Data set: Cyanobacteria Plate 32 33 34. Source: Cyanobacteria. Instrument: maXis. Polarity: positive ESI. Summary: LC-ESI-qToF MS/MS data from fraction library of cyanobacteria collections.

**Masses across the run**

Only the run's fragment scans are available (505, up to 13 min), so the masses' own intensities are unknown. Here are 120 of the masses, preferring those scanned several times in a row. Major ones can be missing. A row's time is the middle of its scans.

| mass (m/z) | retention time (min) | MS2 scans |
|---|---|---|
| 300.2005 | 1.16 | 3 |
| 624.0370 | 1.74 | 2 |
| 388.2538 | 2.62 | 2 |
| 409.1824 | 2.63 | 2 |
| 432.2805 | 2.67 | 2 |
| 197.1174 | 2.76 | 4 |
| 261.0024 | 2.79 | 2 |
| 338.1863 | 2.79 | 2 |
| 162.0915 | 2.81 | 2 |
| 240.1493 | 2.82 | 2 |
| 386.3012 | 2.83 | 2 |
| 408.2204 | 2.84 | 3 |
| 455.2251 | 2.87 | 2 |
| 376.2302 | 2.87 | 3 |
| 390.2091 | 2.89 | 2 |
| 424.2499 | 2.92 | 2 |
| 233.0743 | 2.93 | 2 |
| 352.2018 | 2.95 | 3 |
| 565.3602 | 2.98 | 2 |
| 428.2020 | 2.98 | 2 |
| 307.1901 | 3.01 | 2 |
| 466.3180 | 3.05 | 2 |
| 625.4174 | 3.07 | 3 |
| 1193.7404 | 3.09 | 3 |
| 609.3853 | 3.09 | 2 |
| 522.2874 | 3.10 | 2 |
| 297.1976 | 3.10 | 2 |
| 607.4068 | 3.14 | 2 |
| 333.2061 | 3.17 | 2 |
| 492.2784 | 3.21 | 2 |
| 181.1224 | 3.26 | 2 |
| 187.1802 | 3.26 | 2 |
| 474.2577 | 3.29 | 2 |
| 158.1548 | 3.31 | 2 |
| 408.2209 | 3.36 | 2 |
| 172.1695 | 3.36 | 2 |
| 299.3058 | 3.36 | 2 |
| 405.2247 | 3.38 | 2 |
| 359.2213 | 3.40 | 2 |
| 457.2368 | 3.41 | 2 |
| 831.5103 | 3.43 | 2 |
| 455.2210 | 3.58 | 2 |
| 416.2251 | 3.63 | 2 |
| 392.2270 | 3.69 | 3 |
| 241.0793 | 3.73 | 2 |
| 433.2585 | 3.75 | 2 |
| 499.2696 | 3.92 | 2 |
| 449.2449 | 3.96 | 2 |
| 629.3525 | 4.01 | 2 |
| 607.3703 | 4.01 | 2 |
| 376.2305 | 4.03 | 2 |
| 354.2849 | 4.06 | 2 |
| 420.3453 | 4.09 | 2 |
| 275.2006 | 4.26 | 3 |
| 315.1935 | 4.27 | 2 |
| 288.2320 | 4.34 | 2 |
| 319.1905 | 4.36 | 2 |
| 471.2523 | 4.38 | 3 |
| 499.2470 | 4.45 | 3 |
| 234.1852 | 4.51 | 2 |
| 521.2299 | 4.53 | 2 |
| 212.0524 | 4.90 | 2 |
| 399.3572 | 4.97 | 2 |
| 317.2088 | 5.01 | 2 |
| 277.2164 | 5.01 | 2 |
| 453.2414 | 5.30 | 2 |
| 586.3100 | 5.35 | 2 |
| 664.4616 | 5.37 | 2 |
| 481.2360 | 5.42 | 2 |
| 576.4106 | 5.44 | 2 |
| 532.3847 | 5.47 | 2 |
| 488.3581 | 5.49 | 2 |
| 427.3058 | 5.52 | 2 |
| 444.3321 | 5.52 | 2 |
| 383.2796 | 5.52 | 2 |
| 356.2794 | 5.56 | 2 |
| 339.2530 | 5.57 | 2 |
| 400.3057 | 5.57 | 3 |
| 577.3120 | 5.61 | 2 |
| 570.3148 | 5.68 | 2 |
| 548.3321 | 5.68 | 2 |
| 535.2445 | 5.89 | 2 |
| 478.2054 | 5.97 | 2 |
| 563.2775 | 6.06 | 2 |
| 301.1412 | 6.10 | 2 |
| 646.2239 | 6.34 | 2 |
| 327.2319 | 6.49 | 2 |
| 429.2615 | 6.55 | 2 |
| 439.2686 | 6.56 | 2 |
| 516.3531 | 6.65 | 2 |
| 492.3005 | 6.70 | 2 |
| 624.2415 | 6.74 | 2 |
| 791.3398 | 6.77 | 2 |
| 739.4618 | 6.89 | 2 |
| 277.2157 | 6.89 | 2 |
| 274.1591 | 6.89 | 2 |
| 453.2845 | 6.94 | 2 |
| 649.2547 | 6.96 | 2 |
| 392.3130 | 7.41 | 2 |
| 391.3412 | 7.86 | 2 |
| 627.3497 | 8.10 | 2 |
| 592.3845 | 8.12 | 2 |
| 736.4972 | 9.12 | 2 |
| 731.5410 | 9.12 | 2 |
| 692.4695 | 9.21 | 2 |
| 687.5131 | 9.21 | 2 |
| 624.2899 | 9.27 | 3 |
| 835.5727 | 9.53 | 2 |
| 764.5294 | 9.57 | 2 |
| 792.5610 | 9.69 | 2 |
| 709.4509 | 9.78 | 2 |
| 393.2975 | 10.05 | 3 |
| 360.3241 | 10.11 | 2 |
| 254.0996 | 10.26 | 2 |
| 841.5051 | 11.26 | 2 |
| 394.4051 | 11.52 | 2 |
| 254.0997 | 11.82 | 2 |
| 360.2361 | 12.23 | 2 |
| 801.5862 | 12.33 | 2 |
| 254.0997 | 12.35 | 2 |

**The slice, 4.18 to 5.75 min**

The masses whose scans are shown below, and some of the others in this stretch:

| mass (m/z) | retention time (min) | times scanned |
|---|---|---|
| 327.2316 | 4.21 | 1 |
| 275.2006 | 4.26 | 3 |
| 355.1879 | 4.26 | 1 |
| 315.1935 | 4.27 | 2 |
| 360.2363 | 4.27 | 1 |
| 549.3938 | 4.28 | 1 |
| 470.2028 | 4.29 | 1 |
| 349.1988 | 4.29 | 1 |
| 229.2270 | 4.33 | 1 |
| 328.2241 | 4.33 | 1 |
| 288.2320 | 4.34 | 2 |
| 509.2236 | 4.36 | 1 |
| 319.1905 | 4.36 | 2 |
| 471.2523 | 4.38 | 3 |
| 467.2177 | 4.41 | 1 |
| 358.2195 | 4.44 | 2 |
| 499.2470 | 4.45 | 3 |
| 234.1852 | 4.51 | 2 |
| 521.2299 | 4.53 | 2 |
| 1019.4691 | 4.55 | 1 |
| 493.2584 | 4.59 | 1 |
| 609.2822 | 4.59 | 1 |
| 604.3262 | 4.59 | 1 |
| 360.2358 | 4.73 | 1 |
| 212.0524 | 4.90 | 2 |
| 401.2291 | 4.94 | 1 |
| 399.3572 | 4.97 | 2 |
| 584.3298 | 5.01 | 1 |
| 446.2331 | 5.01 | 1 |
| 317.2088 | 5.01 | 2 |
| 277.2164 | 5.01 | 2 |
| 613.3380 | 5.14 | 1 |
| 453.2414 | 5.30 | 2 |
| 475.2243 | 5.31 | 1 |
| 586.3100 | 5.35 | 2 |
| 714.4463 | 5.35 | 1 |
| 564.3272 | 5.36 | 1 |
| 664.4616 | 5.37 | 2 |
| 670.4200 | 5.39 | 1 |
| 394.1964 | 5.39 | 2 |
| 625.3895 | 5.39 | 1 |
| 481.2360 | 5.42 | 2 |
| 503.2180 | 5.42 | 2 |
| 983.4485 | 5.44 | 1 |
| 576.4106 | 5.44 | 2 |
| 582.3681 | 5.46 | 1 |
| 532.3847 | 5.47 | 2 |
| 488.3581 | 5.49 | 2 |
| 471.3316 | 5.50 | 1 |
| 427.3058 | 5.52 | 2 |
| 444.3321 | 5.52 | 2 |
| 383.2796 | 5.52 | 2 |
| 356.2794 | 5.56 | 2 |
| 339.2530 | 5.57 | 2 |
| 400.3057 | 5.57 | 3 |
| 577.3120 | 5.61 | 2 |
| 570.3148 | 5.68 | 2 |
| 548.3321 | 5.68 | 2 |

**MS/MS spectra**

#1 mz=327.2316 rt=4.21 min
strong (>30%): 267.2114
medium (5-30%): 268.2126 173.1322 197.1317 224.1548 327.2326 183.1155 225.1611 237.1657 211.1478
Composition C22H31O2+; not identified further. (p = 1.00)

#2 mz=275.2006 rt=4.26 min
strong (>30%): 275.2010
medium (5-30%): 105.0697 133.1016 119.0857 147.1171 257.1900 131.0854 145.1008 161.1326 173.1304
Assigned ions: 147.1171 C11H15+, 133.1016 C10H13+, 119.0857 C9H11+, 105.0697 C8H9+. Composition C18H27O2+; not identified further. (p = 1.00)

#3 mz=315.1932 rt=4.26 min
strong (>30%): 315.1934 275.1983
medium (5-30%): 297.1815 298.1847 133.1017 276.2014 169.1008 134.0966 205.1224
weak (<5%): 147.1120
Mass differences fit H2O to 297.1815. Likely formula C18H28O3 ([M+Na]+, ion C18H28NaO3+). (p = 0.87)

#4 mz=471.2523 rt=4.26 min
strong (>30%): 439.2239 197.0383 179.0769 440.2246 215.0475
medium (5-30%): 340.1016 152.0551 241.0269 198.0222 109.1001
Mass differences fit CH4O to 439.2239. Ranked ion formulas (unconfirmed): C23H39N2O6S+, score 0.14. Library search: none.

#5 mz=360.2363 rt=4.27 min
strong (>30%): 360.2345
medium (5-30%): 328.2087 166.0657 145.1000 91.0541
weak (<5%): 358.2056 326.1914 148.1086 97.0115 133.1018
Mass differences fit CH4O to 328.2087. Likely formula C22H33NOS ([M+H]+, ion C22H34NOS+). (p = 0.76).
Chance of each structure for C22H33NOS [M+H]+: 0.43 Curacin D, C=CCC(CCC=CC=CCCC=CC1CSC(C2CC2C)=N1)OC | 0.19 C=CCC(CCC(C)=CC=CCCC=CC1CSC(C2CC2)=N1)OC | 0.38 something else

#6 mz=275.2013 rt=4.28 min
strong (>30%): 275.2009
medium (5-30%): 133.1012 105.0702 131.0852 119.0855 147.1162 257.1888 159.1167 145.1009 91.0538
Elutes with scan 3, and the two masses fit one molecule, C18H28O3, as [M+Na]+ there and [M+H-H2O]+ here. The ion is then C18H27O2+.

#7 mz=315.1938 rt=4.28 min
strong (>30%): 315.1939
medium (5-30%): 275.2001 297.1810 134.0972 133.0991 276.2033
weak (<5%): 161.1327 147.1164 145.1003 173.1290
Likely formula C18H28O3 ([M+Na]+, ion C18H28NaO3+). (p = 0.87)

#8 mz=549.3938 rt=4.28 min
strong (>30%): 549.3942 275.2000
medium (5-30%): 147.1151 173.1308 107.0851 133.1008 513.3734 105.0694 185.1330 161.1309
Mass differences fit 2 H2O to 513.3734. Fragment formulas: 513.3734 C36H49O2+, 275.2000 C18H27O2+, 133.1008 C10H13+, 107.0851 C8H11+. Tentative composition C36H53O4+. (p = 0.68)

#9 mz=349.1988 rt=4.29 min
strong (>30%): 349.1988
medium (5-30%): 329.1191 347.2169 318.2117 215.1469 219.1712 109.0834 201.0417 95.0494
Composition C18H30NaO5+; not identified further. This ion alone may not settle the call.

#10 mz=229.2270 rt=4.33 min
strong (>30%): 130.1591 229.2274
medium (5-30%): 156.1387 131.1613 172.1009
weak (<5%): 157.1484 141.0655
Assigned product ions: 156.1387 C9H18NO+, 130.1591 C8H20N+. Likely formula C13H28N2O ([M+H]+, ion C13H29N2O+). (p = 0.99).
Chance of each structure for C13H28N2O [M+H]+: 0.14 1,1,3-tributylurea, CCCCNC(=O)N(CCCC)CCCC | 0.86 something else

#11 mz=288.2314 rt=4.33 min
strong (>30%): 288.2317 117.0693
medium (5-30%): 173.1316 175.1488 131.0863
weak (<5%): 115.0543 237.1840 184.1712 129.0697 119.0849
Fragment formulas: 173.1316 C13H17+, 117.0693 C9H9+. Composition C19H30NO+; not identified further. (p = 1.00)

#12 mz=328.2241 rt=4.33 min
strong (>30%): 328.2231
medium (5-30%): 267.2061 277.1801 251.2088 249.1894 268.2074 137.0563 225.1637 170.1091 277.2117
Tentative composition C16H30N3O4+. The call may need more than this one scan.

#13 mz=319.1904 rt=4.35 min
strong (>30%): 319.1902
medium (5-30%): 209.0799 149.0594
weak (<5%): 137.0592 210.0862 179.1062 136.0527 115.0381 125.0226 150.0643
Tentatively CCC=CCC=CCCCc1cc(=O)cc(CCC(=O)OC)o1 or a related isomer (C19H26O4, [M+H]+). (p = 0.65)

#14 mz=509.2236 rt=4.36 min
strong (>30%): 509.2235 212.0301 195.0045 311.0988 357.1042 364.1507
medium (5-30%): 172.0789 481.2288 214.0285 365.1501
Mass differences fit CO to 481.2288. No formula scored well. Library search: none.

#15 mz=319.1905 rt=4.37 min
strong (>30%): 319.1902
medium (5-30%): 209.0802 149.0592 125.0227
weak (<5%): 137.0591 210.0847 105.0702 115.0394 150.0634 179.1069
Tentatively CCC=CCC=CCCCc1cc(=O)cc(CCC(=O)OC)o1 or a related isomer (C19H26O4, [M+H]+). (p = 0.65)

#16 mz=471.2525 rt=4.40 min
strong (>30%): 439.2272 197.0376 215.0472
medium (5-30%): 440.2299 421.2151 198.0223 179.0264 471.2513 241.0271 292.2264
Mass differences fit CH4O to 439.2272. Ranked ion formulas (unconfirmed): C23H39N2O6S+, score 0.22. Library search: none.

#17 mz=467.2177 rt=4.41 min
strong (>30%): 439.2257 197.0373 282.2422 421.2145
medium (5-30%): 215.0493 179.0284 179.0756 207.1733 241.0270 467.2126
No formula scored well. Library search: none.

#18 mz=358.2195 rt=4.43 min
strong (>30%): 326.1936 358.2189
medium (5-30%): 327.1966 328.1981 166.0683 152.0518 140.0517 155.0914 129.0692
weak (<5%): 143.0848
Mass differences fit CH4O to 326.1936. Low-mass fragments fit 129.0692 C10H9+. No formula scored well. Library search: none.

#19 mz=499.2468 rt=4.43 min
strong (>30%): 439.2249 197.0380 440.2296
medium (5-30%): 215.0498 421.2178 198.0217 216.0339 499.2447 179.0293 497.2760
Mass differences fit C2H4O2 to 439.2249. No formula scored well. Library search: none.

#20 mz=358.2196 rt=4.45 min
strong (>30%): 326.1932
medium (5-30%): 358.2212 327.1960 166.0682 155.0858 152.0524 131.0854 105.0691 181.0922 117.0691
Mass differences fit CH4O to 326.1932. Low-mass fragments fit 155.0858 C12H11+, 131.0854 C10H11+, 117.0691 C9H9+, 105.0691 C8H9+. Ranked ion formulas (unconfirmed): C22H32NOS+, score 0.25. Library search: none.

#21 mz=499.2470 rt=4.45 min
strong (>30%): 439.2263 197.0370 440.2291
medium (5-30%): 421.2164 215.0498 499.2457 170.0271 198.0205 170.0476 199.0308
Mass differences fit C2H4O2 to 439.2263. No formula scored well. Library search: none.

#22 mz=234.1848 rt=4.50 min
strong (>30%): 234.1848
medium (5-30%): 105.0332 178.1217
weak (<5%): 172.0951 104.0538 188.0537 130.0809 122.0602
Peaks explained: 178.1217 C11H16NO+, 105.0332 C7H5O+. Likely formula C15H23NO ([M+H]+, ion C15H24NO+). (p = 0.95).
Chance of each structure for C15H23NO [M+H]+: 0.51 N,N-dibutylbenzamide, CCCCN(CCCC)C(=O)c1ccccc1 | 0.49 something else

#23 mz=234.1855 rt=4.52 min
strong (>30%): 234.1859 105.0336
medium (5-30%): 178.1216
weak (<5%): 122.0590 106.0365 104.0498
Mass differences fit C4H8 to 178.1216. Tentatively N,N-dibutylbenzamide, CCCCN(CCCC)C(=O)c1ccccc1 (C15H23NO, [M+H]+). (p = 0.51).
Chance of each structure for C15H23NO [M+H]+: 0.51 N,N-dibutylbenzamide, CCCCN(CCCC)C(=O)c1ccccc1 | 0.49 something else

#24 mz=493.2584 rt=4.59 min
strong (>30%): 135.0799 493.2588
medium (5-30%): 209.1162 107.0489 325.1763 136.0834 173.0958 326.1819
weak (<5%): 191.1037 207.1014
Likely formula C30H36O6 ([M+H]+, ion C30H37O6+). (p = 0.90).
Chance of each structure for C30H36O6 [M+H]+: 0.18 C=C(C)c1ccc(OCC(O)COc2ccc(C(C)(C)c3ccc(OCC(O)CO)cc3)cc2)cc1 (in silico) | 0.82 something else

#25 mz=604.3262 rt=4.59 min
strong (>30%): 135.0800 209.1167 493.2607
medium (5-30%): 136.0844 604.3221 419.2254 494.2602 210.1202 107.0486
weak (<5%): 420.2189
Fragment formulas: 209.1167 C12H17O3+, 135.0800 C9H11O+, 107.0486 C7H7O+. Composition C36H46NO7+; not identified further. (p = 0.98)

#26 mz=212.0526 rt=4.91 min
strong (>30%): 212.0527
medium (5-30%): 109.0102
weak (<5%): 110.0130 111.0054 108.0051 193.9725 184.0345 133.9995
Composition C13H10NS+; not identified further. (p = 1.00)

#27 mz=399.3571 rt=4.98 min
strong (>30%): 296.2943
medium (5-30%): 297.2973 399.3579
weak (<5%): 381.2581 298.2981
[M+H]+ of C23H46N2O3; probably pendecamaine, CCCCCCCCCCCCCCCC(=O)NCCC[N+](C)(C)CC(=O)[O-] or a near isomer. (p = 0.80)

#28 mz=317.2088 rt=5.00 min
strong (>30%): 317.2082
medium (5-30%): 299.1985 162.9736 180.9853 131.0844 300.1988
Composition C18H30NaO3+; not identified further. (p = 0.91).
Chance of each structure for C18H30O3 [M+Na]+: 0.07 psiAalpha, CCCCCC=CCC=CC(O)CCC1CCCC(=O)O1 | 0.93 something else

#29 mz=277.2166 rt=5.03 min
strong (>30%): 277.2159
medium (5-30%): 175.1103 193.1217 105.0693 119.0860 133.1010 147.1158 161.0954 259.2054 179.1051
Mass differences fit H2O to 259.2054. Composition C18H29O2+; not identified further. (p = 1.00)

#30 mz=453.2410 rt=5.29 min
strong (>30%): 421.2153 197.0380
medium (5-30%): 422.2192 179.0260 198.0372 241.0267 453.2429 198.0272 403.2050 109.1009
Mass differences fit CH4O to 421.2153. Low-mass fragments fit 109.1009 C8H13+. No formula scored well. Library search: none.

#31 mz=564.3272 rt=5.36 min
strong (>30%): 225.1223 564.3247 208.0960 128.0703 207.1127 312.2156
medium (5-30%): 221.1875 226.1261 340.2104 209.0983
No formula scored well. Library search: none.

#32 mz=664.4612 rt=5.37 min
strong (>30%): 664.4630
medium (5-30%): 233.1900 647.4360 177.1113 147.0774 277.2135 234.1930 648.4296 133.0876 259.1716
Mass differences fit NH3 to 647.4360. Composition C34H66NO11+; not identified further. This scan alone may not settle the call. (p = 0.96)

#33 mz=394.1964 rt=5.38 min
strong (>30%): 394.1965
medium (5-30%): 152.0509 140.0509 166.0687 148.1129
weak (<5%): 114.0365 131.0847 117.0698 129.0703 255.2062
Low-mass fragments fit 148.1129 C10H14N+, 129.0703 C10H9+, 117.0698 C9H9+. No formula scored well. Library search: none.

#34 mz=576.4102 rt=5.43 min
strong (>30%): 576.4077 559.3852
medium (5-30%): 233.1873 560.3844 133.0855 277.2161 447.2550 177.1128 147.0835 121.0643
Mass differences fit NH3 to 559.3852. Assigned product ions: 559.3852 C30H55O9+, 277.2161 C18H29O2+, 133.0855 C6H13O3+. [M+NH4]+ of C30H54O9, probably Anapoe-X-114, CC(C)(C)CC(C)(C)c1ccc(OCCOCCOCCOCCOCCOCCOCCOCCO)cc1. (p = 0.73). Class: Benzene and substituted derivatives.
Chance of each structure for C30H54O9 [M+NH4]+: 0.73 Anapoe-X-114, CC(C)(C)CC(C)(C)c1ccc(OCCOCCOCCOCCOCCOCCOCCOCCO)cc1 | 0.04 CCCCCCCCc1ccc(OCCOCCOCCOCCOCCOCCOCCOCCO)cc1 | 0.23 something else

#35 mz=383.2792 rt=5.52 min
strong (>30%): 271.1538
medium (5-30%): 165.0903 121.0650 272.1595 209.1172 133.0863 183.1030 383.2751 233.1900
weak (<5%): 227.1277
Tentatively Triton X-45(n=4), CC(C)(C)CC(C)(C)c1ccc(OCCOCCOCCOCCO)cc1 (C22H38O5, [M+H]+). (p = 0.69).
Chance of each structure for C22H38O5 [M+H]+: 0.69 Triton X-45(n=4), CC(C)(C)CC(C)(C)c1ccc(OCCOCCOCCOCCO)cc1 | 0.04 CCCCCC(C)(C)c1ccc(OCCOCCOCCOCCO)cc1 | 0.27 something else

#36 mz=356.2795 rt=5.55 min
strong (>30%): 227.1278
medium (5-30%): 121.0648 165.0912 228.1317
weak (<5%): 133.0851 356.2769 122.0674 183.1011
Assigned product ions: 227.1278 C12H19O4+, 121.0648 C8H9O+. Composition C20H38NO4+; not identified further. (p = 1.00)

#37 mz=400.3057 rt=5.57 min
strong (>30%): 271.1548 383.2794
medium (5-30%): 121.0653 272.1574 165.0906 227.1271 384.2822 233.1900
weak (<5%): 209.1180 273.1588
Elutes with scan 35, and together they fit one molecule, C22H38O5, as [M+H]+ there and [M+NH4]+ here. Mass differences fit NH3 to 383.2794. Assigned ions: 383.2794 C22H39O5+, 271.1548 C14H23O5+, 227.1271 C12H19O4+, 209.1180 C12H17O3+, 165.0906 C10H13O2+, 121.0653 C8H9O+. Tentatively Triton X-45(n=4), CC(C)(C)CC(C)(C)c1ccc(OCCOCCOCCOCCO)cc1 (C22H38O5, [M+NH4]+). (p = 0.67). Class: Benzene and substituted derivatives.
Chance of each structure for C22H38O5 [M+NH4]+: 0.67 Triton X-45(n=4), CC(C)(C)CC(C)(C)c1ccc(OCCOCCOCCOCCO)cc1 | 0.03 CCCCCC(C)(C)c1ccc(OCCOCCOCCOCCO)cc1 | 0.30 something else

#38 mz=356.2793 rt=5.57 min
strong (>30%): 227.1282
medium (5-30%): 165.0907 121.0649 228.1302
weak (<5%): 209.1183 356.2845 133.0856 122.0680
Tentatively CC(C)(C)CC(C)(C)c1ccc(OCCOCCOCCO)cc1 (C20H34O4, [M+NH4]+). (p = 0.63).
Chance of each structure for C20H34O4 [M+NH4]+: 0.63 CC(C)(C)CC(C)(C)c1ccc(OCCOCCOCCO)cc1 | 0.06 CCCCCC(C)(C)c1ccc(OCCOCCOCCO)cc1 | 0.31 something else

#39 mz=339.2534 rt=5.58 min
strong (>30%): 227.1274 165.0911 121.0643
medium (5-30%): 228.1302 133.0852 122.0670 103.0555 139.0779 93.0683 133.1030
Elutes with scan 38, and the two masses fit one molecule, C20H34O4, as [M+NH4]+ there and [M+H]+ here. Tentatively CC(C)(C)CC(C)(C)c1ccc(OCCOCCOCCO)cc1 (C20H34O4, [M+H]+). (p = 0.67).
Chance of each structure for C20H34O4 [M+H]+: 0.67 CC(C)(C)CC(C)(C)c1ccc(OCCOCCOCCO)cc1 | 0.03 CCCCCC(C)(C)c1ccc(OCCOCCOCCO)cc1 | 0.30 something else

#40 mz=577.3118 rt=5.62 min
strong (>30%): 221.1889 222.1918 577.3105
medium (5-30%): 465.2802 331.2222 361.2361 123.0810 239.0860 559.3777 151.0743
Low-mass fragments fit 123.0810 C8H11O+. No formula scored well. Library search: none.

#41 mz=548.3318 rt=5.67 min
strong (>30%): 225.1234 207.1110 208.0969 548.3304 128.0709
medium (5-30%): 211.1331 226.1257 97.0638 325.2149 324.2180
Low-mass fragments fit 128.0709 C6H10NO2+. No formula scored well. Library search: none.

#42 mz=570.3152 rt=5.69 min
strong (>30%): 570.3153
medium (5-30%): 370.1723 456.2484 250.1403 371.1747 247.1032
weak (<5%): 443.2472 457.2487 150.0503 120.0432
Tentative composition C29H45N3NaO7+. (p = 0.51)

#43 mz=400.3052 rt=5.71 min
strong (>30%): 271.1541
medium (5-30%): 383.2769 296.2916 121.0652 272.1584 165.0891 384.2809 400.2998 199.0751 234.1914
Appears at about the same time as scan 35, and together they fit one molecule, C22H38O5, as [M+H]+ there and [M+NH4]+ here. Without that clue: Mass differences fit NH3 to 383.2769. Low-mass fragments fit 121.0652 C8H9O+. Ranked ion formulas (unconfirmed): C22H42NO5+, score 0.46. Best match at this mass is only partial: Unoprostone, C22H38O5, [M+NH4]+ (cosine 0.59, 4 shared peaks).

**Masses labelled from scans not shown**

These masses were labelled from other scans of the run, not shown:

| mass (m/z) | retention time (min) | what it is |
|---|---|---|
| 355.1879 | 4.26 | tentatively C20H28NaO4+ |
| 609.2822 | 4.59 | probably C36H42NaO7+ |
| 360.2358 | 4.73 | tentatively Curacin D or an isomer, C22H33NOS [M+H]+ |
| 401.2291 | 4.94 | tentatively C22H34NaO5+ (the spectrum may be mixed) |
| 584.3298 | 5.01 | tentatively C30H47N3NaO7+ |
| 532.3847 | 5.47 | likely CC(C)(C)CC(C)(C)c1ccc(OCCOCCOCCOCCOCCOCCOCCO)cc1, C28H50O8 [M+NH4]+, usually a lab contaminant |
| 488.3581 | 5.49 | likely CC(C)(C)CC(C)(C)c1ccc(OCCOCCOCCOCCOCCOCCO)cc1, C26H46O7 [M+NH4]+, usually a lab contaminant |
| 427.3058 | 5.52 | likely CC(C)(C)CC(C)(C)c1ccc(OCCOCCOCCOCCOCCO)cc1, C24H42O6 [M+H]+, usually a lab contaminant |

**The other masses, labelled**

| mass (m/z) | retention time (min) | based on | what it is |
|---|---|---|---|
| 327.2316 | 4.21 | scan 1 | C22H31O2+ |
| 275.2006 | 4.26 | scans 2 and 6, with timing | probably [M+H-H2O]+ of the molecule that gives 315.1935 (C18H28O3) |
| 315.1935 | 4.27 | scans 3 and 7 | probably C18H28O3 [M+Na]+ |
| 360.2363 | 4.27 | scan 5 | probably C22H33NOS [M+H]+ |
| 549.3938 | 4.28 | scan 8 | tentatively C36H53O4+ |
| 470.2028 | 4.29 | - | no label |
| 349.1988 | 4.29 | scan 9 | probably C18H30NaO5+ |
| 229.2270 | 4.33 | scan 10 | probably C13H28N2O [M+H]+ |
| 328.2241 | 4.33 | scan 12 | tentatively C16H30N3O4+ |
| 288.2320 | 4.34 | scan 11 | C19H30NO+ |
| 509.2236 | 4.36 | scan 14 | no label |
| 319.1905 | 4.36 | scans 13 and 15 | tentatively CCC=CCC=CCCCc1cc(=O)cc(CCC(=O)OC)o1 or an isomer, C19H26O4 [M+H]+ |
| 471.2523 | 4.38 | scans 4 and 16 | no label |
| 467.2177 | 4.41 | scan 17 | no label |
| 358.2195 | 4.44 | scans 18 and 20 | no label |
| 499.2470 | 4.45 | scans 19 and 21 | no label |
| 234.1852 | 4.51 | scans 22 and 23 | tentatively N,N-dibutylbenzamide, C15H23NO [M+H]+, usually a lab contaminant |
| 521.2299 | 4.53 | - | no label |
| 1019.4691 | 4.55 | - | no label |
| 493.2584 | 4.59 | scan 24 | probably C30H36O6 [M+H]+ |
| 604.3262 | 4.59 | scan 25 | C36H46NO7+ |
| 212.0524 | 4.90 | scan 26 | C13H10NS+ |
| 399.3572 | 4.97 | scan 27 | likely pendecamaine or an isomer, C23H46N2O3 [M+H]+, usually a lab contaminant |
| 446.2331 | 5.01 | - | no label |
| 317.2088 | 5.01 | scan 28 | C18H30NaO3+ |
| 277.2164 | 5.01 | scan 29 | C18H29O2+ |
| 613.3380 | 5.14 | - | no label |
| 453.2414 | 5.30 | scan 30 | no label |
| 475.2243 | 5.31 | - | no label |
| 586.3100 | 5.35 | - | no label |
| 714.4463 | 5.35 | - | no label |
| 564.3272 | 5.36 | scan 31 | no label |
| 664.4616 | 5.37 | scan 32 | probably C34H66NO11+ |
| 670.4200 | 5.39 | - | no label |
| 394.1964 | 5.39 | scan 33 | no label |
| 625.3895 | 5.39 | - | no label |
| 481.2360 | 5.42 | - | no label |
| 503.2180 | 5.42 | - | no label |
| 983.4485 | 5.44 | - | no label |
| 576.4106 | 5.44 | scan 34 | likely Anapoe-X-114, C30H54O9 [M+NH4]+, usually a lab contaminant |
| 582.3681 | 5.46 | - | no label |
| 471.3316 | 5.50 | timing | probably [M+H]+ of the molecule that gives 488.3581 (C26H46O7), usually a lab contaminant |
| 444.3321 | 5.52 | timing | probably [M+NH4]+ of the molecule that gives 427.3058 (likely CC(C)(C)CC(C)(C)c1ccc(OCCOCCOCCOCCOCCO)cc1), usually a lab contaminant |
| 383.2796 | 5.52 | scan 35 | tentatively Triton X-45(n=4), C22H38O5 [M+H]+, usually a lab contaminant |
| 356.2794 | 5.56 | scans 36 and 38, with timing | probably [M+NH4]+ of the molecule that gives 339.2530 (tentatively CC(C)(C)CC(C)(C)c1ccc(OCCOCCOCCO)cc1), usually a lab contaminant |
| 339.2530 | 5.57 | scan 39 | tentatively CC(C)(C)CC(C)(C)c1ccc(OCCOCCOCCO)cc1, C20H34O4 [M+H]+, usually a lab contaminant |
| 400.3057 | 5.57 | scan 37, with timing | probably [M+NH4]+ of the molecule that gives 383.2796 (tentatively Triton X-45(n=4)), usually a lab contaminant |
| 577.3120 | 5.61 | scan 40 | no label |
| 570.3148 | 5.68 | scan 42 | tentatively C29H45N3NaO7+ |
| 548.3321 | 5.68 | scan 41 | no label |

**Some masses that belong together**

- At 4.27 min, 2 masses probably come from one molecule, C18H28O3: 315.1935 [M+Na]+ and 275.2006 [M+H-H2O]+.
- At 5.49 min, 2 masses probably come from one molecule, likely CC(C)(C)CC(C)(C)c1ccc(OCCOCCOCCOCCOCCOCCO)cc1 (C26H46O7), usually a lab contaminant: 488.3581 [M+NH4]+ and 471.3316 [M+H]+.
- At 5.52 min, 2 masses probably come from one molecule, likely CC(C)(C)CC(C)(C)c1ccc(OCCOCCOCCOCCOCCO)cc1 (C24H42O6), usually a lab contaminant: 427.3058 [M+H]+ and 444.3321 [M+NH4]+.
- At 5.52 min, 2 masses probably come from one molecule, tentatively Triton X-45(n=4) (C22H38O5), usually a lab contaminant: 383.2796 [M+H]+ and 400.3057 [M+NH4]+.
- At 5.57 min, 2 masses probably come from one molecule, tentatively CC(C)(C)CC(C)(C)c1ccc(OCCOCCOCCO)cc1 (C20H34O4), usually a lab contaminant: 339.2530 [M+H]+ and 356.2794 [M+NH4]+.